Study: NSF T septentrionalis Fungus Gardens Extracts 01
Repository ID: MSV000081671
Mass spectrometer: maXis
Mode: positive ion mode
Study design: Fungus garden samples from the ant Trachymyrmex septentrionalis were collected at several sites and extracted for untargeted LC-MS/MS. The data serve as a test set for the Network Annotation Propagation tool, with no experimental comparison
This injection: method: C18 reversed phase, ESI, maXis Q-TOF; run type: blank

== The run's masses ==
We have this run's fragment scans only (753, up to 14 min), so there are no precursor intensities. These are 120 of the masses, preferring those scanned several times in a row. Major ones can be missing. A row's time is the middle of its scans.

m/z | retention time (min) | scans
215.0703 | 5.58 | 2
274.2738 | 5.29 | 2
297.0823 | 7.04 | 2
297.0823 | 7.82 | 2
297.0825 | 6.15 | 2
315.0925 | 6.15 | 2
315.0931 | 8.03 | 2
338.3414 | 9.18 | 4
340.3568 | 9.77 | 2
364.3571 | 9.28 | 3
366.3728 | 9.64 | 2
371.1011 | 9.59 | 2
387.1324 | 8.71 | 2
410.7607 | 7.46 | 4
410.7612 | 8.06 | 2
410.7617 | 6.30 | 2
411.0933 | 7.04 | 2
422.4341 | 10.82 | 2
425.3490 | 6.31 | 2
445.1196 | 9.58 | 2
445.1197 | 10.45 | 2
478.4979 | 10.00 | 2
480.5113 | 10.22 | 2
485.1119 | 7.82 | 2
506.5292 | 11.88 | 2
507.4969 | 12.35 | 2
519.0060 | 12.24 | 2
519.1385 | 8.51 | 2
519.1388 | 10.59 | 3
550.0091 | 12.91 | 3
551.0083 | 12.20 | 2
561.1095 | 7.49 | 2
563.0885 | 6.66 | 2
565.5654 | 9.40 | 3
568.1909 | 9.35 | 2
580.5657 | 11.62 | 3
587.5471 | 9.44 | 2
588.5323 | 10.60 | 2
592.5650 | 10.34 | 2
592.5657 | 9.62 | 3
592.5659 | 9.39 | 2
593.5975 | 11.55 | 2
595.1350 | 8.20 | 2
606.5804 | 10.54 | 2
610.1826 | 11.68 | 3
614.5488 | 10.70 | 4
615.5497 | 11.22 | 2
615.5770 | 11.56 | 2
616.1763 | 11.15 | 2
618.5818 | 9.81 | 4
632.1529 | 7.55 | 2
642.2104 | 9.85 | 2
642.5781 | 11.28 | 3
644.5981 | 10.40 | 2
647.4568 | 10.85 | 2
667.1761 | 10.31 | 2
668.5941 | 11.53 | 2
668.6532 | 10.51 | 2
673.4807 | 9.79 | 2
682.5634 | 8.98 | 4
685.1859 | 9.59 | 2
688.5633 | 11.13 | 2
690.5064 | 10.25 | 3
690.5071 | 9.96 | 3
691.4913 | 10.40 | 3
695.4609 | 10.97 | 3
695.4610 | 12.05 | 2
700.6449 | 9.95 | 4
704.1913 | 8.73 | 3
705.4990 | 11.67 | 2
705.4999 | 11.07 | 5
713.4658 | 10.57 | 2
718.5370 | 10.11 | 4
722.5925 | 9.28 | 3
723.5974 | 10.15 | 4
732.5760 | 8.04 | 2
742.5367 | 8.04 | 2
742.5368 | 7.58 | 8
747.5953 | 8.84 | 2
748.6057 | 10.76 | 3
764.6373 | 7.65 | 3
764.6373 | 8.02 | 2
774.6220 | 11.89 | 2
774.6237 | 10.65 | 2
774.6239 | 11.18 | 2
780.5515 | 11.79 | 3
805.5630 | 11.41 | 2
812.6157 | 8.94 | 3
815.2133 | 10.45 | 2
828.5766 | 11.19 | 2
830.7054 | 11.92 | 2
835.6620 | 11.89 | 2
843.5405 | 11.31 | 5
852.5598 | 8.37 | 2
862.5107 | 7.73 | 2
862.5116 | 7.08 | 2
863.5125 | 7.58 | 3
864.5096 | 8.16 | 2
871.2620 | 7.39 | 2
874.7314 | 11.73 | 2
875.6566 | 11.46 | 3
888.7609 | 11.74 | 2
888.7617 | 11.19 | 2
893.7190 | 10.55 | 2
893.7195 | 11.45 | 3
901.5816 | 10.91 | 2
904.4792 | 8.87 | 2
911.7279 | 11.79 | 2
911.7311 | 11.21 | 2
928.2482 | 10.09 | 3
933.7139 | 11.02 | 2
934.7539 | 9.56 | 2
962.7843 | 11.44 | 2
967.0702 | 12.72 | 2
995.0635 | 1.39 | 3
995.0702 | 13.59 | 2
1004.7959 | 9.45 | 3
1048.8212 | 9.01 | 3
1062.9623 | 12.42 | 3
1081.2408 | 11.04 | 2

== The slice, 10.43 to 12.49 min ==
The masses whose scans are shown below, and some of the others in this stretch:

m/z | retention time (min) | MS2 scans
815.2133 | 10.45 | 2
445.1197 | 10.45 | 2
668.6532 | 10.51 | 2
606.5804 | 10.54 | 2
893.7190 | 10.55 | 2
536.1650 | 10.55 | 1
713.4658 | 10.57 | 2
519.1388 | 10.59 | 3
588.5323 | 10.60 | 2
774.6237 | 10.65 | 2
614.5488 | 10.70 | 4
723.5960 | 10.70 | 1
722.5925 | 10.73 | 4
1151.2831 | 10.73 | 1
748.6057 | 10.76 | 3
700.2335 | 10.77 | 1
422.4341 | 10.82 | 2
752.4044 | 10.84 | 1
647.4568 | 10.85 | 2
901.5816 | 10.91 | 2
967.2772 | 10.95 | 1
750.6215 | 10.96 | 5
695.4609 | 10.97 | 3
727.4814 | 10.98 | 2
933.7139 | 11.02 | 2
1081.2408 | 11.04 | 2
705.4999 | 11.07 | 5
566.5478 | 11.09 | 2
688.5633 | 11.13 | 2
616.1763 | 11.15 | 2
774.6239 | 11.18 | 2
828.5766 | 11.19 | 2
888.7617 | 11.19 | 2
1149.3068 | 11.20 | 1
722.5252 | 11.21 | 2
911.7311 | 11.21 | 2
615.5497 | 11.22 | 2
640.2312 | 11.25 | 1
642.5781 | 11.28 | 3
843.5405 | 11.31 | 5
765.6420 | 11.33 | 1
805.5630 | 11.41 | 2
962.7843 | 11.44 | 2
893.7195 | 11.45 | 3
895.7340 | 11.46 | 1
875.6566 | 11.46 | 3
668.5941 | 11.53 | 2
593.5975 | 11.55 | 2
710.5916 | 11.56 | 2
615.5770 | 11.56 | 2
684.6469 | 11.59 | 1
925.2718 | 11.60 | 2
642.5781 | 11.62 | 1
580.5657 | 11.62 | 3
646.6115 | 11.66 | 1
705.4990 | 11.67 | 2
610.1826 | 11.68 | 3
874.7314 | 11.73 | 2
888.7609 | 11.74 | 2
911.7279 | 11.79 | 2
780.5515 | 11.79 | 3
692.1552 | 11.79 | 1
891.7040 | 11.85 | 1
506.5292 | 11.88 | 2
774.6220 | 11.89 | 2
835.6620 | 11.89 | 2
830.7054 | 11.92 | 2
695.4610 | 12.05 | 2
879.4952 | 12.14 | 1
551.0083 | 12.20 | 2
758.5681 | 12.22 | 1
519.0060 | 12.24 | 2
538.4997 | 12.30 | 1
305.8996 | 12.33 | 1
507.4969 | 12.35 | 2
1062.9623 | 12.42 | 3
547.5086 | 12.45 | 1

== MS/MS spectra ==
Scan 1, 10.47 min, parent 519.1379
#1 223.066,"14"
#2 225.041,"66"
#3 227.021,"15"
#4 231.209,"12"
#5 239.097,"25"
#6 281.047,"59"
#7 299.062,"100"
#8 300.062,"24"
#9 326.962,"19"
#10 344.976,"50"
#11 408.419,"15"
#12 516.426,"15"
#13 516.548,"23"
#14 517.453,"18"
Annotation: Reads as siloxane background ion. This scan alone may not settle the call. Confidence 0.93.

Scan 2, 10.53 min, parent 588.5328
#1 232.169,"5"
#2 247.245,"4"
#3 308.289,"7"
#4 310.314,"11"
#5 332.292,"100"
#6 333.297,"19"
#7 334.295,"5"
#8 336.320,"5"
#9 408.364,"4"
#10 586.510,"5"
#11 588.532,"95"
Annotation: Ion C36H71NNaO3+, likely [M+Na]+ of C36H71NO3; structure open. This ion alone may not settle the call. Confidence 0.90.
Peak formulas, by exact mass: 588.532 precursor; 332.292 C20H39NNaO+

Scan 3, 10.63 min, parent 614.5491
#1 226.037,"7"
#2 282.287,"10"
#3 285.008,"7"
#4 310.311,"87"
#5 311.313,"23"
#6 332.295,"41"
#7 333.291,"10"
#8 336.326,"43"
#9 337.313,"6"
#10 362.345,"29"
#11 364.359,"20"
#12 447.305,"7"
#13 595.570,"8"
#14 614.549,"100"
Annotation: Tentatively the lipid Cer 40:4;O3 (C40H73NO4, [M+H-H2O]+). This scan alone may not settle the call. Confidence 0.59.
Peak formulas, by exact mass: 614.549 precursor; 336.326 C22H42NO+; 332.295 C22H38NO+; 310.311 C20H40NO+

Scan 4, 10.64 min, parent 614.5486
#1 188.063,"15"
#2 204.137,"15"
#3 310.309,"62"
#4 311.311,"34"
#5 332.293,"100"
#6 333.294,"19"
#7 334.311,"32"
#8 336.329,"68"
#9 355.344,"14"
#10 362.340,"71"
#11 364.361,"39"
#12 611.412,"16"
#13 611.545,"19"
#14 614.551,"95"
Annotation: Tentative composition C40H72NO3+. This scan alone may not settle the call.

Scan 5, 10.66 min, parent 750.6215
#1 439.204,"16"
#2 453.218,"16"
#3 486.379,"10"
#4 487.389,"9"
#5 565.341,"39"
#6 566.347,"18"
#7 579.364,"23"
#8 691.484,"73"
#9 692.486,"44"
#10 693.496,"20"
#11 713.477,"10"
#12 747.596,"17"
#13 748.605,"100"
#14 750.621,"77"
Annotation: Tentative composition C45H84NO7+. This scan alone may not settle the call. Some main peaks are unassigned, so the spectrum may be mixed.

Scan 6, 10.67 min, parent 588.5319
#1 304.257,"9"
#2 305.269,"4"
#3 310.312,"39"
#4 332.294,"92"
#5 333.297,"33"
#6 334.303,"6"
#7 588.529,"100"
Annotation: The ion is C36H71NNaO3+. This ion alone may not settle the call.

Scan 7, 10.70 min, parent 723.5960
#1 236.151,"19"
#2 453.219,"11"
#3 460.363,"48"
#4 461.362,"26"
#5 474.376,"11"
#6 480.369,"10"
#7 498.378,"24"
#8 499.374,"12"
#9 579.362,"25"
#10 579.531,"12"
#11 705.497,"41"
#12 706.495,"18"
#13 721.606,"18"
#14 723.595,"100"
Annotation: Tentative composition C43H80NO7+. The selected precursor is its M+1 isotope peak.

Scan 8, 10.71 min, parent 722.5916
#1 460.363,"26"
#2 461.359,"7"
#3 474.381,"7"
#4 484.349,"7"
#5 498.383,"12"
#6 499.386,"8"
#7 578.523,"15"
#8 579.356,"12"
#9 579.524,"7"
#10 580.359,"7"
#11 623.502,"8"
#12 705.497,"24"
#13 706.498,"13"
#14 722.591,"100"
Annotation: Tentative composition C43H80NO7+.

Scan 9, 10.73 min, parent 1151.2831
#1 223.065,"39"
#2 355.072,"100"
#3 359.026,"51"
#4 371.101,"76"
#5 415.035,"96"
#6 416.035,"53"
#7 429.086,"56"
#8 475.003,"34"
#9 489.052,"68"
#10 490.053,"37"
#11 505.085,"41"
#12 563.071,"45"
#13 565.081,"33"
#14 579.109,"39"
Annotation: Tentative composition C52H56NaO28+. Confidence 0.57.
Peak formulas, by exact mass: 490.053 C25H14O11+•

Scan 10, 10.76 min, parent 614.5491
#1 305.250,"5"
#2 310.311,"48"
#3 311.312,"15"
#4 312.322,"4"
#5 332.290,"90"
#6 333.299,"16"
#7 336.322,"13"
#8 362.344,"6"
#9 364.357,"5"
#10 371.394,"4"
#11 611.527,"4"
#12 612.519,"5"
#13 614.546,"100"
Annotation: Tentative composition C38H73NNaO3+. This ion alone may not settle the call. Confidence 0.59.
Peak formulas, by exact mass: 614.546 precursor; 364.357 C24H46NO+; 336.322 C20H43NNaO+; 332.290 C20H39NNaO+; 310.311 C20H40NO+

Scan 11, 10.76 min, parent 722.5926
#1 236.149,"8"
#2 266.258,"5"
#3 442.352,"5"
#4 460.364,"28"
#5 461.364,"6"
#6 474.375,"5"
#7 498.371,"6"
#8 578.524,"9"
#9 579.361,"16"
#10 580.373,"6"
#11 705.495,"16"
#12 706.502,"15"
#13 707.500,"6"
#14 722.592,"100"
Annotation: Tentative composition C43H80NO7+.

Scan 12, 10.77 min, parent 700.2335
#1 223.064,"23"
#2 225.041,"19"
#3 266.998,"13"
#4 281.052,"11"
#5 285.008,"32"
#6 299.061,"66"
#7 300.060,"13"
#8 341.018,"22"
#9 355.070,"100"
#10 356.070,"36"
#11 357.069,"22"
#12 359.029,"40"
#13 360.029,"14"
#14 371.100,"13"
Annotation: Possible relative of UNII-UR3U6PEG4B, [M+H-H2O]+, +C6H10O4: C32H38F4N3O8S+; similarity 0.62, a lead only.

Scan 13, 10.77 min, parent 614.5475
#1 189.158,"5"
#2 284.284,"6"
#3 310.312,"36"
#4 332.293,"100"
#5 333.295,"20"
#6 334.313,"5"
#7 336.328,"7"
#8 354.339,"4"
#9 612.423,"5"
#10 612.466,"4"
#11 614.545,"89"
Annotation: Tentative composition C38H73NNaO3+. This ion alone may not settle the call. Confidence 0.78.
Peak formulas, by exact mass: 614.545 precursor; 332.293 C20H39NNaO+; 310.312 C20H40NO+

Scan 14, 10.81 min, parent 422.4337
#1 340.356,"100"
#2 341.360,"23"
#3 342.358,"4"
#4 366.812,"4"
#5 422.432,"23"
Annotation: Tentative composition C28H56NO+. This scan alone may not settle the call. Confidence 0.88.
Structure candidates for C28H55NO [M+H]+, most likely first: N-cyclohexyldocosanamide, CCCCCCCCCCCCCCCCCCCCCC(=O)NC1CCCCC1, p=0.31; not listed, p=0.69
Peak formulas, by exact mass: 422.432 precursor; 340.356 C22H46NO+ loss of C6H10

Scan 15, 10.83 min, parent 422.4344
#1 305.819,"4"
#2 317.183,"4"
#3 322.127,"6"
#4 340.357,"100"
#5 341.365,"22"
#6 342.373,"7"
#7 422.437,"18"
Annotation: Ion C28H56NO+, likely [M+H]+ of C28H55NO; structure open. Confidence 0.75.
Structure candidates for C28H55NO [M+H]+, most likely first: N-cyclohexyldocosanamide, CCCCCCCCCCCCCCCCCCCCCC(=O)NC1CCCCC1, p=0.31; not listed, p=0.69
Peak formulas, by exact mass: 422.437 precursor; 342.373 C22H48NO+ loss of C6H8; 340.357 C22H46NO+ loss of C6H10

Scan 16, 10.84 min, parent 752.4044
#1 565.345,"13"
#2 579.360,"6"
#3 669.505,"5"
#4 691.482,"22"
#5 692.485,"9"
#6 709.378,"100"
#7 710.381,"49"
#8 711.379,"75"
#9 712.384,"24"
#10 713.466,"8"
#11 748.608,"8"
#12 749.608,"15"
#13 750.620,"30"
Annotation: Formula candidates: C48H54N3O5+, score 0.09.

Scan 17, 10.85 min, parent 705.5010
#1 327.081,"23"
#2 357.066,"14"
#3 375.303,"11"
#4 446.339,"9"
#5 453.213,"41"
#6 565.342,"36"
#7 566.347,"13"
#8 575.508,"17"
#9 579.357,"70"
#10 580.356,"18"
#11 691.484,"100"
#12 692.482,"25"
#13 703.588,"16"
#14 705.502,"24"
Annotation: Tentative composition C45H70O4P+. This scan alone may not settle the call. Confidence 0.75.
Structure candidates for C45H69O4P [M+H]+, most likely first: tris(2-nonylphenyl) phosphate, CCCCCCCCCc1ccccc1OP(=O)(Oc1ccccc1CCCCCCCCC)Oc1ccccc1CCCCCCCCC, p=0.13; tris(4-nonylphenyl) phosphate, CCCCCCCCCc1ccc(OP(=O)(Oc2ccc(CCCCCCCCC)cc2)Oc2ccc(CCCCCCCCC)cc2)cc1, p=0.03; not listed, p=0.84
Peak formulas, by exact mass: 705.502 precursor; 691.484 C44H68O4P+ loss of CH2; 579.357 C36H52O4P+ loss of C9H18; 565.342 C35H50O4P+ loss of C10H20

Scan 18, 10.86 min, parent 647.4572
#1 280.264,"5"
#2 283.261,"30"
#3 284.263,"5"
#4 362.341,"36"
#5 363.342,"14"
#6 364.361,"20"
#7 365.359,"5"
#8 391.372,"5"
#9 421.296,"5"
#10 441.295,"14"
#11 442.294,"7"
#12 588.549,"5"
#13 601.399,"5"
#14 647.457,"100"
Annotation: Tentative composition C42H64O3P+. This scan alone may not settle the call.

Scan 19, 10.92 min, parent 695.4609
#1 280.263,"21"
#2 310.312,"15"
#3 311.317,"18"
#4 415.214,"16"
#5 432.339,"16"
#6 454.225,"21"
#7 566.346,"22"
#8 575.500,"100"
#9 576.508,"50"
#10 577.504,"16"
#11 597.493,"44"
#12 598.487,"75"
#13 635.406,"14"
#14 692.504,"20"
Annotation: The ion is C37H69NaO8P+. This scan alone may not settle the call. Some main peaks are unassigned, so the spectrum may be mixed.

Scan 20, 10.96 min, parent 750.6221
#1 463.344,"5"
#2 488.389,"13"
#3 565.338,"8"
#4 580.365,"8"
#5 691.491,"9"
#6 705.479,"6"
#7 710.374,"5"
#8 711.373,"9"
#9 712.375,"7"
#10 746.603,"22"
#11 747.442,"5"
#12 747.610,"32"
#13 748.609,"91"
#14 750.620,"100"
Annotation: Tentative composition C45H84NO7+.

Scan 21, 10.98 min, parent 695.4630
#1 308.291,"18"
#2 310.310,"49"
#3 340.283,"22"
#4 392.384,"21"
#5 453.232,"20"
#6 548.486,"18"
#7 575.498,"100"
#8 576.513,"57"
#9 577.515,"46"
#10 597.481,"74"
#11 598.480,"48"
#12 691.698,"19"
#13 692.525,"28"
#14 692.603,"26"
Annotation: The ion is C37H69NaO8P+. This scan alone may not settle the call.

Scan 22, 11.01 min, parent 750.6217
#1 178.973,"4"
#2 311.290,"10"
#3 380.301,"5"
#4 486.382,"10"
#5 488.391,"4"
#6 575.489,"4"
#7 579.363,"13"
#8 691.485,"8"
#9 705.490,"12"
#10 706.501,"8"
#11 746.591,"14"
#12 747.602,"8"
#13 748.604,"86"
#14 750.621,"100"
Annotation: Tentative composition C45H84NO7+.

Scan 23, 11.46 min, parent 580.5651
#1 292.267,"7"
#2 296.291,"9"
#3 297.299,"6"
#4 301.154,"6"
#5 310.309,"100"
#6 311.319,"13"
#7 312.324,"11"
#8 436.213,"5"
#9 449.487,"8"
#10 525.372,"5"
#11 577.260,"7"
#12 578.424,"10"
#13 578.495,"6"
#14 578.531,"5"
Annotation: Tentative composition C37H74NO3+. Confidence 0.80.
Peak formulas, by exact mass: 310.309 C20H40NO+

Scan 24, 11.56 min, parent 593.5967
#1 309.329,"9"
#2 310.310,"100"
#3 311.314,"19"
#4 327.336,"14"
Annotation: Ion C38H77N2O2+, likely [M+H]+ of C38H76N2O2; structure open. This scan alone may not settle the call. Confidence 0.81.
Structure candidates for C38H76N2O2 [M+H]+, most likely first: CCCCCCCCCCCCCCCCCC(=O)NCCNC(=O)CCCCCCCCCCCCCCCCC, p=0.35; CC(C)CCCCCCCCCCCCCCC(=O)NCCNC(=O)CCCCCCCCCCCCCCC(C)C, p=0.04; not listed, p=0.61
Peak formulas, by exact mass: 327.336 C20H43N2O+; 310.310 C20H40NO+

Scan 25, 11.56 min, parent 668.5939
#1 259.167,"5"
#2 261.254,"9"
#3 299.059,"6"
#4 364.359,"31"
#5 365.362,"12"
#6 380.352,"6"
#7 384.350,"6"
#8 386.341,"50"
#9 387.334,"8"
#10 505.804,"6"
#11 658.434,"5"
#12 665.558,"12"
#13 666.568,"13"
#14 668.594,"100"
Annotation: Tentative composition C39H78N3O5+. This ion alone may not settle the call.

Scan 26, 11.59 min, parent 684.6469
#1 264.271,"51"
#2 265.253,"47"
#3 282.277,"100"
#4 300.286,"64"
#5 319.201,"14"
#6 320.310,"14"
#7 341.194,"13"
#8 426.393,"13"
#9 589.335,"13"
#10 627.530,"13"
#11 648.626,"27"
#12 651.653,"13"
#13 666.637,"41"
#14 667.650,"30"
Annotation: Likely the lipid Cer 42:0;O4 (C42H85NO5, [M+H]+).

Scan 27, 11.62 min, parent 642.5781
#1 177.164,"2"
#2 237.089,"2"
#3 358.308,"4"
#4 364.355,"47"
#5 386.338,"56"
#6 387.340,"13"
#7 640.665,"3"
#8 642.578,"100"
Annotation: Tentative composition C37H76N3O5+. This ion alone may not settle the call.

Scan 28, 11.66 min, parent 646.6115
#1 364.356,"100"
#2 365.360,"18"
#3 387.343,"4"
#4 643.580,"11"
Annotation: Formula candidates: C42H80NO3+, score 0.35.

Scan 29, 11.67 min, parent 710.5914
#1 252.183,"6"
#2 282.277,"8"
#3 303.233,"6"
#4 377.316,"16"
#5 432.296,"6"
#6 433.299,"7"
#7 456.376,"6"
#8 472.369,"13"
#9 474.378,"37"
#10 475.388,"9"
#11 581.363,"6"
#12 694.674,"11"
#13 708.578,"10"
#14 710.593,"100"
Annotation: Tentative composition C42H80NO7+.

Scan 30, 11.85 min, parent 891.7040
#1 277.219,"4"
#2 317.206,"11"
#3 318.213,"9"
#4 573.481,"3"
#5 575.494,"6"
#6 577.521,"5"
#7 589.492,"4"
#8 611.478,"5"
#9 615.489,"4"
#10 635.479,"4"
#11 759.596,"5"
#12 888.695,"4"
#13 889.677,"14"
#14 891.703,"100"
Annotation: Tentative composition C55H96NaO7+. This spectrum alone may not be enough to confirm it.

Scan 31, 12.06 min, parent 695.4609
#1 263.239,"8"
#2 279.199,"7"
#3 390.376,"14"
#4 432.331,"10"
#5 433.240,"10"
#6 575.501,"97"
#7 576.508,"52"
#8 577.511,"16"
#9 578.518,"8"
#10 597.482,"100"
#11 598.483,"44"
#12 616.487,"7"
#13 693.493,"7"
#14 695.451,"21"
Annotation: Likely the lipid PA 34:2 (C37H69O8P, [M+Na]+). Confidence 0.84.
Peak formulas, by exact mass: 597.482 C37H66NaO4+ loss of H3PO4; 575.501 C35H68NaO4+ loss of C2HO4P

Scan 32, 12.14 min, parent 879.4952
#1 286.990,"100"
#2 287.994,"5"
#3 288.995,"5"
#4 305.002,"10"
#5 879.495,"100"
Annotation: Tentatively the lipid PI 36:5 (C45H77O13P, [M+Na]+). This scan alone may not settle the call. Confidence 0.68.
Peak formulas, by exact mass: 879.495 precursor; 305.002 C8H11NaO9P+

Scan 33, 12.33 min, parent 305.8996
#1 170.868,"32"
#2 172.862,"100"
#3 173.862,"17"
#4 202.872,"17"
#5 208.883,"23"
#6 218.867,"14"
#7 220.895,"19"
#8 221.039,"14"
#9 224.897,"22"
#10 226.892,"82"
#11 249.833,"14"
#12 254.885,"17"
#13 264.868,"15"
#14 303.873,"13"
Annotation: Reads as inorganic or metal-containing ion. Confidence 0.65.

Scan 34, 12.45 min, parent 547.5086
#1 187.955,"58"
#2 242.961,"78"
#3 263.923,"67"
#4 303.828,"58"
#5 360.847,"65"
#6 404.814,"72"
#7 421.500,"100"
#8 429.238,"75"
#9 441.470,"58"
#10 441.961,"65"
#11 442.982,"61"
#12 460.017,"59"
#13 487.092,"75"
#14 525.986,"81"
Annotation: Reads as inorganic or metal-containing ion. Confidence 0.65.

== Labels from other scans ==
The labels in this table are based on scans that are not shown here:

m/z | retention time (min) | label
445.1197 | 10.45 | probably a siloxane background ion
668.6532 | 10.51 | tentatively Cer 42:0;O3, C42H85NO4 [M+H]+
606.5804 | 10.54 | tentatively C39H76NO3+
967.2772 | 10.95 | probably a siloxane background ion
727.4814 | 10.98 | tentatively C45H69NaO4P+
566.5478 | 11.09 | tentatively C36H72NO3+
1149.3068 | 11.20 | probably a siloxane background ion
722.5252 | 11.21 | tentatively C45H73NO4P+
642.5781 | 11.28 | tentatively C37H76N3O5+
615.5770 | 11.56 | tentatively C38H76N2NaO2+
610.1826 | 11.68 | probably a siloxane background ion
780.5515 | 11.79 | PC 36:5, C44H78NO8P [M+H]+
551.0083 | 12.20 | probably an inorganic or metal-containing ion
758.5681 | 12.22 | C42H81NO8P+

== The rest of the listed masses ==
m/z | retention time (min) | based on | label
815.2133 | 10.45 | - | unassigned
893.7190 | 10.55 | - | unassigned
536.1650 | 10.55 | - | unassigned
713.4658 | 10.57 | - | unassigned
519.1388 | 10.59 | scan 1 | probably a siloxane background ion
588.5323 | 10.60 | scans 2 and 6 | probably C36H71NO3 [M+Na]+
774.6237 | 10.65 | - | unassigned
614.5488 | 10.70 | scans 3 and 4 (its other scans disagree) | tentatively Cer 40:4;O3, C40H73NO4 [M+H-H2O]+
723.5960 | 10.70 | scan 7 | perhaps an isotope peak of C43H80NO7+
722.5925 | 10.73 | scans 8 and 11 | tentatively C43H80NO7+
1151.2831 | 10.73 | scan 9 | tentatively C52H56NaO28+
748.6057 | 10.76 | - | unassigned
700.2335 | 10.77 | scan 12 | unassigned
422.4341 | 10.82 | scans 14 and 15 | probably C28H55NO [M+H]+
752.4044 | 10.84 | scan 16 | unassigned
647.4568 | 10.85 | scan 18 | tentatively C42H64O3P+
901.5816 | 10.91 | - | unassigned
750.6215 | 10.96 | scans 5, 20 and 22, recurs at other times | tentatively C45H84NO7+ (the spectrum may be mixed) (perhaps background, or a peak's tail)
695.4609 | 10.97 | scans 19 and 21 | probably C37H69NaO8P+ (the spectrum may be mixed)
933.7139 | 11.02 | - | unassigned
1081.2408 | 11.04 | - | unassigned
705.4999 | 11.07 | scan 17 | tentatively C45H70O4P+
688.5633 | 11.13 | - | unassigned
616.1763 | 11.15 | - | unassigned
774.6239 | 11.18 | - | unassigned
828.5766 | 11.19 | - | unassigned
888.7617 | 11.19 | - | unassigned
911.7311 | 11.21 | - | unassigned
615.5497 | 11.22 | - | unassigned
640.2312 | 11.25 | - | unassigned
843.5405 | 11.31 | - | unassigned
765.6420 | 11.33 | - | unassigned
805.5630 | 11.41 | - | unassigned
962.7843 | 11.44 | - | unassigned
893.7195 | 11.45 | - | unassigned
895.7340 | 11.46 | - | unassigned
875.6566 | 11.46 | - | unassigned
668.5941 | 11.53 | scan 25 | tentatively C39H78N3O5+
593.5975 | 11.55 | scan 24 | probably C38H76N2O2 [M+H]+
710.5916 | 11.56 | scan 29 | tentatively C42H80NO7+
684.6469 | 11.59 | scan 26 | likely Cer 42:0;O4, C42H85NO5 [M+H]+
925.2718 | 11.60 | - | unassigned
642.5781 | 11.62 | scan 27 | tentatively C37H76N3O5+
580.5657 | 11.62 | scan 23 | tentatively C37H74NO3+
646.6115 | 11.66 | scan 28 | unassigned
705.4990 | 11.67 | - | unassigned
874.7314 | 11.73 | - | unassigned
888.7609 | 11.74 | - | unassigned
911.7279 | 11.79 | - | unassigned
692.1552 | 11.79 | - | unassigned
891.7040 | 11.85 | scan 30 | tentatively C55H96NaO7+
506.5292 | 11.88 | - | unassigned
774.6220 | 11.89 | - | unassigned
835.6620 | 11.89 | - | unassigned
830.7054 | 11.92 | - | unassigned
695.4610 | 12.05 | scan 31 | likely PA 34:2, C37H69O8P [M+Na]+
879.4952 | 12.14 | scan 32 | tentatively PI 36:5, C45H77O13P [M+Na]+
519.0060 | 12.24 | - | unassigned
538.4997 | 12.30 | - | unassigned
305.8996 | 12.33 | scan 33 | probably an inorganic or metal-containing ion
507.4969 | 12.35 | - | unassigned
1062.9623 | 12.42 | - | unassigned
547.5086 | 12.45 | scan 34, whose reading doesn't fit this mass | unassigned